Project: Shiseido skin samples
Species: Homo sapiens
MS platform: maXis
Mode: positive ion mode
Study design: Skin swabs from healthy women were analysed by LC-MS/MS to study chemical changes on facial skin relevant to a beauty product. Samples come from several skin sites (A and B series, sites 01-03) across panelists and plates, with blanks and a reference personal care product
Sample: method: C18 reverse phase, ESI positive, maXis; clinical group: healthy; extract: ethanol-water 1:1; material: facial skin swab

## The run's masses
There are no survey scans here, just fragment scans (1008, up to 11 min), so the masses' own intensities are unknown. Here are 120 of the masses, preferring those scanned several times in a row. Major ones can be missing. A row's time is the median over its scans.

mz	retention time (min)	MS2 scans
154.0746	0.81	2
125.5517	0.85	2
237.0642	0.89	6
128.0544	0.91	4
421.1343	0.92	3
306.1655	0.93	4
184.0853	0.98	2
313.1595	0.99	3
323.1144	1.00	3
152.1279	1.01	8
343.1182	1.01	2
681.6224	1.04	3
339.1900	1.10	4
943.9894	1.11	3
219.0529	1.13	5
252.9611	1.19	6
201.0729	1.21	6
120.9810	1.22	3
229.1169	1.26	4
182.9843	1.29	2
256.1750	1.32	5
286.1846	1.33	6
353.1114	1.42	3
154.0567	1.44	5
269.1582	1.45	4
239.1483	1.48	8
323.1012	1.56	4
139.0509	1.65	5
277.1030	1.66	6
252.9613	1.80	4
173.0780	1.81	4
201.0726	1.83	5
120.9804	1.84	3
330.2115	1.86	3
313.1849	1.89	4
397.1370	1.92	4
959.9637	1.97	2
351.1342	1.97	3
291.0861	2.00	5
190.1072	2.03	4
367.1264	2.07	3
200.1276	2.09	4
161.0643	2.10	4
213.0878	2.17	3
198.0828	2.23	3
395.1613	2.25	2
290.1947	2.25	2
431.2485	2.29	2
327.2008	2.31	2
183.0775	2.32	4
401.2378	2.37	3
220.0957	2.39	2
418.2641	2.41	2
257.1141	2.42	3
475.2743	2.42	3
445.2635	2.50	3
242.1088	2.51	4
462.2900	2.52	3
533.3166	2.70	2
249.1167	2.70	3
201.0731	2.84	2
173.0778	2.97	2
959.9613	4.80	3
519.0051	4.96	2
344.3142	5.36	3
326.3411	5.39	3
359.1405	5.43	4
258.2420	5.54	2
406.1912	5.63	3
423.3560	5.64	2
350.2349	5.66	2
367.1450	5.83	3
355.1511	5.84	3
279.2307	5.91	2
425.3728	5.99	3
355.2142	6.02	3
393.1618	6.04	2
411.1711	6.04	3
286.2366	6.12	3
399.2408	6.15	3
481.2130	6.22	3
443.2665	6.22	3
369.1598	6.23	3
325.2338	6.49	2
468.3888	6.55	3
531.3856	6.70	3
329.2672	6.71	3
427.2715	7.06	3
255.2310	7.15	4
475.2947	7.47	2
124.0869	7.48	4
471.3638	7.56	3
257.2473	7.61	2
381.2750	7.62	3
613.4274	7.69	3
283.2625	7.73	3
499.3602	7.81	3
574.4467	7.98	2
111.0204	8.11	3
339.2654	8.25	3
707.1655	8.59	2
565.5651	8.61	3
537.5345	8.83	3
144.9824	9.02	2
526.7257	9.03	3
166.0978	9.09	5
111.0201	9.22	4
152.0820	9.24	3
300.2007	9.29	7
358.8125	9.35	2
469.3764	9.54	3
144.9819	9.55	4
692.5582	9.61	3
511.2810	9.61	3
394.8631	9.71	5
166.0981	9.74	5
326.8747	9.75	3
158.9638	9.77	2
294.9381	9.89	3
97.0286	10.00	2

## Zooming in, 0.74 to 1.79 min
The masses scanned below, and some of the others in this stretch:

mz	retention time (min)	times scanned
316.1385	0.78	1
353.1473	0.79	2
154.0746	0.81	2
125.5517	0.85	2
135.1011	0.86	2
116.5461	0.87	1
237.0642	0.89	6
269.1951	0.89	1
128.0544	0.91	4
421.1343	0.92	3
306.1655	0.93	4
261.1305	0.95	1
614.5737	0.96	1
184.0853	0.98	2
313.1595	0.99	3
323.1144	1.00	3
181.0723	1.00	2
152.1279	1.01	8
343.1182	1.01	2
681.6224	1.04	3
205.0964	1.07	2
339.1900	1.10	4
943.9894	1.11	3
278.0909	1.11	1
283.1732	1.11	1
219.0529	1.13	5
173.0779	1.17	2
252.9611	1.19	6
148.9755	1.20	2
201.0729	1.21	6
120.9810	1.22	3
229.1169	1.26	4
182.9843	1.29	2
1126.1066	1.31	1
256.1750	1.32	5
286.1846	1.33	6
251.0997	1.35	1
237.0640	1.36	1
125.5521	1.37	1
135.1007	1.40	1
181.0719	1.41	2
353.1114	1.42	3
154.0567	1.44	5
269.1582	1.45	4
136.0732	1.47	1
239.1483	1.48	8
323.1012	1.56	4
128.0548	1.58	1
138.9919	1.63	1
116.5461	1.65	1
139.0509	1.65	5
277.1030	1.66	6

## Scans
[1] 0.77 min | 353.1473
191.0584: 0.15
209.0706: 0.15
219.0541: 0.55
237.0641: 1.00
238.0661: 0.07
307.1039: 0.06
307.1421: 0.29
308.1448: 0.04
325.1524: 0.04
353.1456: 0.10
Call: Ion formula probably C20H21N2O4+. Estimated probability 0.71.
Annotated peaks:
- 209.0706: C13H9N2O+
- 237.0641: C14H9N2O2+
- 307.1421: C19H19N2O2+ (loss of CH2O2)
- 325.1524: C19H21N2O3+ (loss of CO)

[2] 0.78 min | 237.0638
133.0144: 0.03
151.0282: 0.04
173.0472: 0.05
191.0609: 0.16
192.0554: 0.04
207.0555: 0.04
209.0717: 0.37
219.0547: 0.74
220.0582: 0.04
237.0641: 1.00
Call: Ion formula probably C14H9N2O2+. This scan alone may not settle the call. Estimated probability 0.64.
Ranked candidates for C14H8N2O2 [M+H]+:
- O=c1[nH]c2cc3c4c(cccc4c2[nH]c1=O)C=C3 15%
- O=c1ccc2nc(O)cc3c4ccccc4n1c23 6%
- O=c1cccc(C#CC#Cc2cccc(=O)[nH]2)[nH]1 5%
- other 74%
Annotated peaks:
- 191.0609: C13H7N2+ (loss of CH2O2)
- 207.0555: C13H7N2O+ (loss of CH2O)
- 209.0717: C13H9N2O+ (loss of CO)
- 237.0641: C14H9N2O2+ (precursor)

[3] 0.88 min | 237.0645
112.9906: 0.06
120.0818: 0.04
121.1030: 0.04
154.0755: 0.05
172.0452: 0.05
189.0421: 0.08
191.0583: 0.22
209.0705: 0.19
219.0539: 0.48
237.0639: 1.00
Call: Reads as metal adduct ion. Estimated probability 0.87.

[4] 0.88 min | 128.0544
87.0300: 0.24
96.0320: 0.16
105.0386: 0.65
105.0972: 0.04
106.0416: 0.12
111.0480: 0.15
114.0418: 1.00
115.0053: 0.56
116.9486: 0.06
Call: Ion formula probably C6H10NS+. This scan alone may not settle the call. Some main peaks are unassigned, so the spectrum may be mixed.

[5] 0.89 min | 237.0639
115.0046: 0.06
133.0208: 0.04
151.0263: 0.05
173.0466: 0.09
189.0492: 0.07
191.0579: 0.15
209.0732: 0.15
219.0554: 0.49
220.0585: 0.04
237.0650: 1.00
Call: Likely formula C14H8N2O2 ([M+H]+, ion C14H9N2O2+). This scan alone may not settle the call. Estimated probability 0.83.
Ranked candidates for C14H8N2O2 [M+H]+:
- O=c1[nH]c2cc3c4c(cccc4c2[nH]c1=O)C=C3 22%
- O=c1ccc2nc(O)cc3c4ccccc4n1c23 9%
- O=c1cccc(C#CC#Cc2cccc(=O)[nH]2)[nH]1 7%
- other 62%
Annotated peaks:
- 209.0732: C13H9N2O+ (loss of CO)
- 237.0650: C14H9N2O2+ (precursor)

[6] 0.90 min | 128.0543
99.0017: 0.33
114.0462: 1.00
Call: Ion formula probably C6H10NS+. This scan alone may not settle the call. Some main peaks are unassigned, so the spectrum may be mixed.

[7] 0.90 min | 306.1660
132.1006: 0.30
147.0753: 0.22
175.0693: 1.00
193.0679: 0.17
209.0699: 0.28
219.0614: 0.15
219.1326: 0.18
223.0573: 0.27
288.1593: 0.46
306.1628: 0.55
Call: The ion is C12H24N3O6+. This scan alone may not settle the call.

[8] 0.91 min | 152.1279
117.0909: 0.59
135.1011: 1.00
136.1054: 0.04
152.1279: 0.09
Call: Likely formula C6H14O3 ([M+NH4]+, ion C6H18NO3+). Estimated probability 0.81. Likely class: Organooxygen compounds.
Ranked candidates for C6H14O3 [M+NH4]+:
- 1,1'-oxydi-2-propanol, CC(O)COCC(C)O 17%
- poly(propylene glycol) macromolecule, CC(O)COC(C)CO 12%
- 3-(3-hydroxypropoxy)propan-1-ol, OCCCOCCCO 7%
- other 64%
Annotated peaks:
- 117.0909: C6H13O2+ (loss of H2O + NH3)
- 135.1011: C6H15O3+ (loss of NH3)
- 152.1279: C6H18NO3+ (precursor)

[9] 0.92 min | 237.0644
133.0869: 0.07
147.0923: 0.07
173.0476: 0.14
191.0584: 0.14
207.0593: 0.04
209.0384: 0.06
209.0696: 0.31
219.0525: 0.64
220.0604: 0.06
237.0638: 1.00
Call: Reads as metal adduct ion. Estimated probability 0.87.

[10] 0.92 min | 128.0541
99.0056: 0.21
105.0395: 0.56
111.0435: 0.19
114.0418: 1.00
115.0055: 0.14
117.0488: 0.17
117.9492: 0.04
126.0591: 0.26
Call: Ion formula probably C6H10NS+. This scan alone may not settle the call. Some main peaks are unassigned, so the spectrum may be mixed.

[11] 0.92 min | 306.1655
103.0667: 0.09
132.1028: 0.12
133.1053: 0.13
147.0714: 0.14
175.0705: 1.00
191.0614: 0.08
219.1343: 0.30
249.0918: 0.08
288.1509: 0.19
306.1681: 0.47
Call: Likely formula C12H23N3O6 ([M+H]+, ion C12H24N3O6+). This scan alone may not settle the call. Estimated probability 0.89.
Ranked candidates for C12H23N3O6 [M+H]+:
- Ser-Ser-Leu, CC(C)CC(NC(=O)C(CO)NC(=O)C(N)CO)C(=O)O 12%
- Ser-Ser-Ile, CCC(C)C(NC(=O)C(CO)NC(=O)C(N)CO)C(=O)O 10%
- other 78%
Annotated peaks:
- 132.1028: C6H14NO2+
- 175.0705: C6H11N2O4+
- 219.1343: C9H19N2O4+ (loss of C3H5NO2)
- 306.1681: C12H24N3O6+ (precursor)

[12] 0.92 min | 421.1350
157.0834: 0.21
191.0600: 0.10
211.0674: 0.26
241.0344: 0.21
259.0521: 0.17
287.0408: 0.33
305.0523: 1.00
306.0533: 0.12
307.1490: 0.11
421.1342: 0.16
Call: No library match. Formula candidates: C18H21N4O8+, score 0.13.

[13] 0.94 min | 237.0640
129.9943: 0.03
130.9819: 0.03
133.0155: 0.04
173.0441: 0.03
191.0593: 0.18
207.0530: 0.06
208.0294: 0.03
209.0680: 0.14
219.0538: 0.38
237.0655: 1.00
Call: Reads as metal adduct ion. Estimated probability 0.87.

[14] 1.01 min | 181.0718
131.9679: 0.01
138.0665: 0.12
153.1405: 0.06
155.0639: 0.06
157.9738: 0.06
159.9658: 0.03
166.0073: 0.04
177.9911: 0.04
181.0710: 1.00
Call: [M+H]+ of C7H8N4O2; best candidate, uncertain: Theobromine, Cn1cnc2c1c(=O)[nH]c(=O)n2C.

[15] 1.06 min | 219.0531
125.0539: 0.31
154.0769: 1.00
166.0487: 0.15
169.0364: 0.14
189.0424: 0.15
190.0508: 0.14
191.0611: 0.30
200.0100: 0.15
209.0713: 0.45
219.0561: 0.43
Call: Probably not a sample metabolite as such: calcium adduct ion, CaC7H15O5+. This scan alone may not settle the call. Estimated probability 0.89.

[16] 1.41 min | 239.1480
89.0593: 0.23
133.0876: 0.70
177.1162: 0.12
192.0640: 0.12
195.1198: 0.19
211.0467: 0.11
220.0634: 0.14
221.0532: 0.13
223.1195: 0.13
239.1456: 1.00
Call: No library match. Formula candidates: C10H23O6+, score 0.11. Low-mass fragments fit 89.0593 C4H9O2+. Often a marker: 89.0593 (polyethylene glycol unit); isomers are possible.

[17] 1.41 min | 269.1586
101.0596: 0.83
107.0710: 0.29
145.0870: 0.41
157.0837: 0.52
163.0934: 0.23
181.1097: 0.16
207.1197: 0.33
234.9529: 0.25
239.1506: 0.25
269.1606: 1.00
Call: Ion formula probably C11H25O7+. This scan alone may not settle the call.

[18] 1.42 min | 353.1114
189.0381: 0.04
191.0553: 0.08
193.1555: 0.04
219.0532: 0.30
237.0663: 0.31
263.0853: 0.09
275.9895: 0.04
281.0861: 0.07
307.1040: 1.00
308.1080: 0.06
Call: Ion formula probably C19H17N2O5+. This scan alone may not settle the call.

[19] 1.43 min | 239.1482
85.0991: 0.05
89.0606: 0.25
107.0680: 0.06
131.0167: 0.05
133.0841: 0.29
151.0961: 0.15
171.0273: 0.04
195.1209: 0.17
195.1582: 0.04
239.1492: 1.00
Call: The ion is C10H23O6+. Estimated probability 0.98. Likely class: Organooxygen compounds. This scan alone may not settle the call.
Annotated peaks:
- 89.0606: C4H9O2+
- 151.0961: C6H15O4+ (loss of C4H8O2)
- 195.1209: C8H19O5+ (loss of C2H4O)
- 239.1492: C10H23O6+ (precursor)

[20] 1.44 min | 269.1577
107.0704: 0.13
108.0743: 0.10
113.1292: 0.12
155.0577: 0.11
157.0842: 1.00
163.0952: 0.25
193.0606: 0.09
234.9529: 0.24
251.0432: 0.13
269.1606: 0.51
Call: Likely formula C11H24O7 ([M+H]+, ion C11H25O7+). This scan alone may not settle the call. Estimated probability 0.82.
Ranked candidates for C11H24O7 [M+H]+:
- 1,3-bis[2-(2-hydroxyethoxy)ethoxy]propan-2-ol, OCCOCCOCC(O)COCCOCCO 12%
- OCCOCCOCCOCC(O)COCCO (in silico) 7%
- OCCOCCOCCOCCOCC(O)CO 6%
- 2-[2-[1,3-bis(2-hydroxyethoxy)propan-2-yloxy]ethoxy]ethanol, OCCOCCOC(COCCO)COCCO 3%
- other 72%
Annotated peaks:
- 107.0704: C4H11O3+
- 157.0842: C8H13O3+
- 163.0952: C7H15O4+
- 269.1606: C11H25O7+ (precursor)

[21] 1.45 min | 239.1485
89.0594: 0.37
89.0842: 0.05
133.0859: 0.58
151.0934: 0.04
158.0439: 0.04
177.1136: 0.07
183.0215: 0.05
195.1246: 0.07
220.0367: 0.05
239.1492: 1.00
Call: Likely pentaethylene glycol, OCCOCCOCCOCCOCCO (C10H22O6, [M+H]+). Estimated probability 0.86.
Ranked candidates for C10H22O6 [M+H]+:
- pentaethylene glycol, OCCOCCOCCOCCOCCO 86%
- other 14%
Annotated peaks:
- 89.0594: C4H9O2+ from *CCOCCO
- 133.0859: C6H13O3+ from *CCOCCOCCO
- 177.1136: C8H17O4+ from *CCOCCOCCOCCO
- 195.1246: C8H19O5+ (loss of C2H4O)
- 239.1492: C10H23O6+ (precursor)

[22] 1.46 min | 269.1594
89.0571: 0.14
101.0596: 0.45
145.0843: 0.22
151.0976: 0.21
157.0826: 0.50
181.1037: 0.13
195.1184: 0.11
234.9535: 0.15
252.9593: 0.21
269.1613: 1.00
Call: The ion is C11H25O7+. This scan alone may not settle the call.

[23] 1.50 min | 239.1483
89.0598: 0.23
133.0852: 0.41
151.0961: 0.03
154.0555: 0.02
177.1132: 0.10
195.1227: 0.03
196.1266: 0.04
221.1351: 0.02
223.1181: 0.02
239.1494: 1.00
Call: Likely pentaethylene glycol, OCCOCCOCCOCCOCCO (C10H22O6, [M+H]+). Estimated probability 0.86. Likely class: Organooxygen compounds.
Ranked candidates for C10H22O6 [M+H]+:
- pentaethylene glycol, OCCOCCOCCOCCOCCO 86%
- other 14%
Annotated peaks:
- 89.0598: C4H9O2+ from *CCOCCO
- 133.0852: C6H13O3+ from *CCOCCOCCO
- 151.0961: C6H15O4+ from *OCCOCCOCCO
- 177.1132: C8H17O4+ from *CCOCCOCCOCCO
- 195.1227: C8H19O5+ (loss of C2H4O)
- 223.1181: C9H19O6+ (loss of CH4)
- 239.1494: C10H23O6+ (precursor)

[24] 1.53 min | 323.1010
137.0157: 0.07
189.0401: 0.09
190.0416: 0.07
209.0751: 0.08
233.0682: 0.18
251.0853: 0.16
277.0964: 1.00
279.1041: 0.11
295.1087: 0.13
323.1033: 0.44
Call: Ion formula probably C18H15N2O4+. This scan alone may not settle the call. Estimated probability 0.73.
Ranked candidates for C18H14N2O4 [M+H]+:
- CC(C(=O)O)N1C(=O)c2ccccc2N2C(=O)c3ccccc3C21 (in silico) 12%
- other 88%
Annotated peaks:
- 277.0964: C17H13N2O2+ (loss of CH2O2)
- 295.1087: C17H15N2O3+ (loss of CO)
- 323.1033: C18H15N2O4+ (precursor)

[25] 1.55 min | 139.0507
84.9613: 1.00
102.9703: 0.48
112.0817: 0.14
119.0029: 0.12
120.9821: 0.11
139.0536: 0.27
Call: Ion formula probably C6H7N2O2+. Some main peaks are unassigned, so the spectrum may be mixed.

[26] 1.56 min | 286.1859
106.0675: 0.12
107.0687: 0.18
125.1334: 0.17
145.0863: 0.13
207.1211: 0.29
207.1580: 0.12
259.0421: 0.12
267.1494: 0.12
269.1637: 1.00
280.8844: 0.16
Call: The ion is C11H28NO7+. This scan alone may not settle the call. Some main peaks are unassigned, so the spectrum may be mixed.

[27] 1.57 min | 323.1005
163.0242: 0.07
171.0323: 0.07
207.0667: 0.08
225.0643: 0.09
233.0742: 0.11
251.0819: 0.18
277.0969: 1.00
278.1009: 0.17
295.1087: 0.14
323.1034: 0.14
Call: Ion formula probably C18H15N2O4+. This scan alone may not settle the call. Estimated probability 0.73.
Ranked candidates for C18H14N2O4 [M+H]+:
- CC(C(=O)O)N1C(=O)c2ccccc2N2C(=O)c3ccccc3C21 (in silico) 12%
- other 88%
Annotated peaks:
- 207.0667: C11H11O4+
- 225.0643: C13H9N2O2+ (loss of C5H6O2)
- 251.0819: C15H11N2O2+ (loss of C3H4O2)
- 277.0969: C17H13N2O2+ (loss of CH2O2)
- 295.1087: C17H15N2O3+ (loss of CO)
- 323.1034: C18H15N2O4+ (precursor)

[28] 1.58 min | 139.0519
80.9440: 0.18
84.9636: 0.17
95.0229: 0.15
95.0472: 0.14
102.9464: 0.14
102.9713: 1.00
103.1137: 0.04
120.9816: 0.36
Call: Reads as inorganic or metal-containing ion. Estimated probability 0.80.

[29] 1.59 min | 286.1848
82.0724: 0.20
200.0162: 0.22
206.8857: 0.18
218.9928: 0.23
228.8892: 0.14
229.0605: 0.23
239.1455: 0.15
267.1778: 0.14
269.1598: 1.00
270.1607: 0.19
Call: Ion formula probably C11H28NO7+. This scan alone may not settle the call. Some main peaks are unassigned, so the spectrum may be mixed.

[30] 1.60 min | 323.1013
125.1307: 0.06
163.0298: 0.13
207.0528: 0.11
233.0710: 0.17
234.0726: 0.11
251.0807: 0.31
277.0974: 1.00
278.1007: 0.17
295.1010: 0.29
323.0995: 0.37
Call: Ion formula probably C18H15N2O4+. This scan alone may not settle the call. Estimated probability 0.73.
Ranked candidates for C18H14N2O4 [M+H]+:
- CC(C(=O)O)N1C(=O)c2ccccc2N2C(=O)c3ccccc3C21 (in silico) 12%
- other 88%
Annotated peaks:
- 233.0710: C15H9N2O+ (loss of C3H6O3)
- 251.0807: C15H11N2O2+ (loss of C3H4O2)
- 277.0974: C17H13N2O2+ (loss of CH2O2)
- 323.0995: C18H15N2O4+ (precursor)

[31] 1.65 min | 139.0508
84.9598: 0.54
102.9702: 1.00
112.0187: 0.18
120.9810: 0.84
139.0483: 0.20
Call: Reads as inorganic or metal-containing ion. Estimated probability 0.80.

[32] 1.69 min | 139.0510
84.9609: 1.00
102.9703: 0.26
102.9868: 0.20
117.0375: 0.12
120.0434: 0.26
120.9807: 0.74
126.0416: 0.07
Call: Reads as inorganic or metal-containing ion. Estimated probability 0.80.

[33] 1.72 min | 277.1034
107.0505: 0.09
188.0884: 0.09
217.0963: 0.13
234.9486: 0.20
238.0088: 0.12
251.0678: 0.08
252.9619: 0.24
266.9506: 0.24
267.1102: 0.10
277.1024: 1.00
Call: Ion formula probably C10H22KO6+. Another ion of the same compound would help confirm this.

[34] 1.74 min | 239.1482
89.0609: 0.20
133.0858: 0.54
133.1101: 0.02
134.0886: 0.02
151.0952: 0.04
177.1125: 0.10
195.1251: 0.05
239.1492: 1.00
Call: Likely pentaethylene glycol, OCCOCCOCCOCCOCCO (C10H22O6, [M+H]+). Estimated probability 0.87. Likely class: Organooxygen compounds.
Ranked candidates for C10H22O6 [M+H]+:
- pentaethylene glycol, OCCOCCOCCOCCOCCO 87%
- other 13%
Annotated peaks:
- 89.0609: C4H9O2+ from *CCOCCO
- 133.0858: C6H13O3+ from *CCOCCOCCO
- 151.0952: C6H15O4+ from *OCCOCCOCCO
- 177.1125: C8H17O4+ from *CCOCCOCCOCCO
- 195.1251: C8H19O5+ (loss of C2H4O)
- 239.1492: C10H23O6+ (precursor)

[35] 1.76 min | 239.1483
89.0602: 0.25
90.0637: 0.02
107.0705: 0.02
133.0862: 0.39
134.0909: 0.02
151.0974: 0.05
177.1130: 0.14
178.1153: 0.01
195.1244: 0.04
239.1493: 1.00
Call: Likely pentaethylene glycol, OCCOCCOCCOCCOCCO (C10H22O6, [M+H]+). Estimated probability 0.88. Likely class: Organooxygen compounds.
Ranked candidates for C10H22O6 [M+H]+:
- pentaethylene glycol, OCCOCCOCCOCCOCCO 88%
- other 12%
Annotated peaks:
- 89.0602: C4H9O2+ from *CCOCCO
- 107.0705: C4H11O3+ from *OCCOCCO
- 133.0862: C6H13O3+ from *CCOCCOCCO
- 151.0974: C6H15O4+ from *OCCOCCOCCO
- 177.1130: C8H17O4+ from *CCOCCOCCOCCO
- 195.1244: C8H19O5+ (loss of C2H4O)
- 239.1493: C10H23O6+ (precursor)

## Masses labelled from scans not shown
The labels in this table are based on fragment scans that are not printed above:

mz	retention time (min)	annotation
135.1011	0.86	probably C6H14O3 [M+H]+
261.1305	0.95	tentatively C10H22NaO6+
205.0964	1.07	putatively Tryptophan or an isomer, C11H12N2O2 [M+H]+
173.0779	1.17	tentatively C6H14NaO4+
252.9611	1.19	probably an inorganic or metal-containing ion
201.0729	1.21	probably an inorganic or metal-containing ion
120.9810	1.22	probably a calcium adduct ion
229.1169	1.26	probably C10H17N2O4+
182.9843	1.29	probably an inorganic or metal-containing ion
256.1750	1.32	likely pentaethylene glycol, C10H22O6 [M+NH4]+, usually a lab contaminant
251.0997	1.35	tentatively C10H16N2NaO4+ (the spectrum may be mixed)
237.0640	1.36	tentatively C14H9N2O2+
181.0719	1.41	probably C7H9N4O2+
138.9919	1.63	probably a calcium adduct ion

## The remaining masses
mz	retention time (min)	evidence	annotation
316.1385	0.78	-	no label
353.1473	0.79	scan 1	tentatively C20H21N2O4+
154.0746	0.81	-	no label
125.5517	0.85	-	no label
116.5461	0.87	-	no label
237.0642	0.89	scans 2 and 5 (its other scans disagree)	probably C14H8N2O2 [M+H]+
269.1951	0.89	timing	probably [2M+H]+ of the molecule that gives 135.1011 (C6H14O3)
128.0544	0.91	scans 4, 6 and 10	tentatively C6H10NS+ (the spectrum may be mixed)
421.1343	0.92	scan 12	no label
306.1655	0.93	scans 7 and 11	probably C12H23N3O6 [M+H]+
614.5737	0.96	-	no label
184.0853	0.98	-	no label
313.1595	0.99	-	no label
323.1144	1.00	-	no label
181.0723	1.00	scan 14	tentatively Theobromine, C7H8N4O2 [M+H]+
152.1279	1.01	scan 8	probably C6H14O3 [M+NH4]+
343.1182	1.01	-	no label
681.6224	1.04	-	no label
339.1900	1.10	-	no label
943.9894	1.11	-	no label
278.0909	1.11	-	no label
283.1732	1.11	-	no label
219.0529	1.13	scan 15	probably a calcium adduct ion
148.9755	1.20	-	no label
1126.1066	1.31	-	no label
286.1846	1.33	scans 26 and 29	probably C11H28NO7+ (the spectrum may be mixed)
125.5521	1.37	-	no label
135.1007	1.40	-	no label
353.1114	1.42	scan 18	tentatively C19H17N2O5+
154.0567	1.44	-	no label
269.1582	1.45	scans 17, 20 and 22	probably C11H24O7 [M+H]+
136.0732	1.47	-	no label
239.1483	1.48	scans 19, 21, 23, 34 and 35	likely pentaethylene glycol, C10H22O6 [M+H]+, usually a lab contaminant
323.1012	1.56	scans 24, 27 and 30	tentatively C18H15N2O4+
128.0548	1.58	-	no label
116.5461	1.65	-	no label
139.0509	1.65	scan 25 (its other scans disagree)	tentatively C6H7N2O2+ (the spectrum may be mixed)
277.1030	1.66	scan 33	tentatively C10H22KO6+

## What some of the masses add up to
- At 0.86 min, 2 masses probably come from one molecule, C6H14O3: 135.1011 [M+H]+ and 269.1951 [2M+H]+.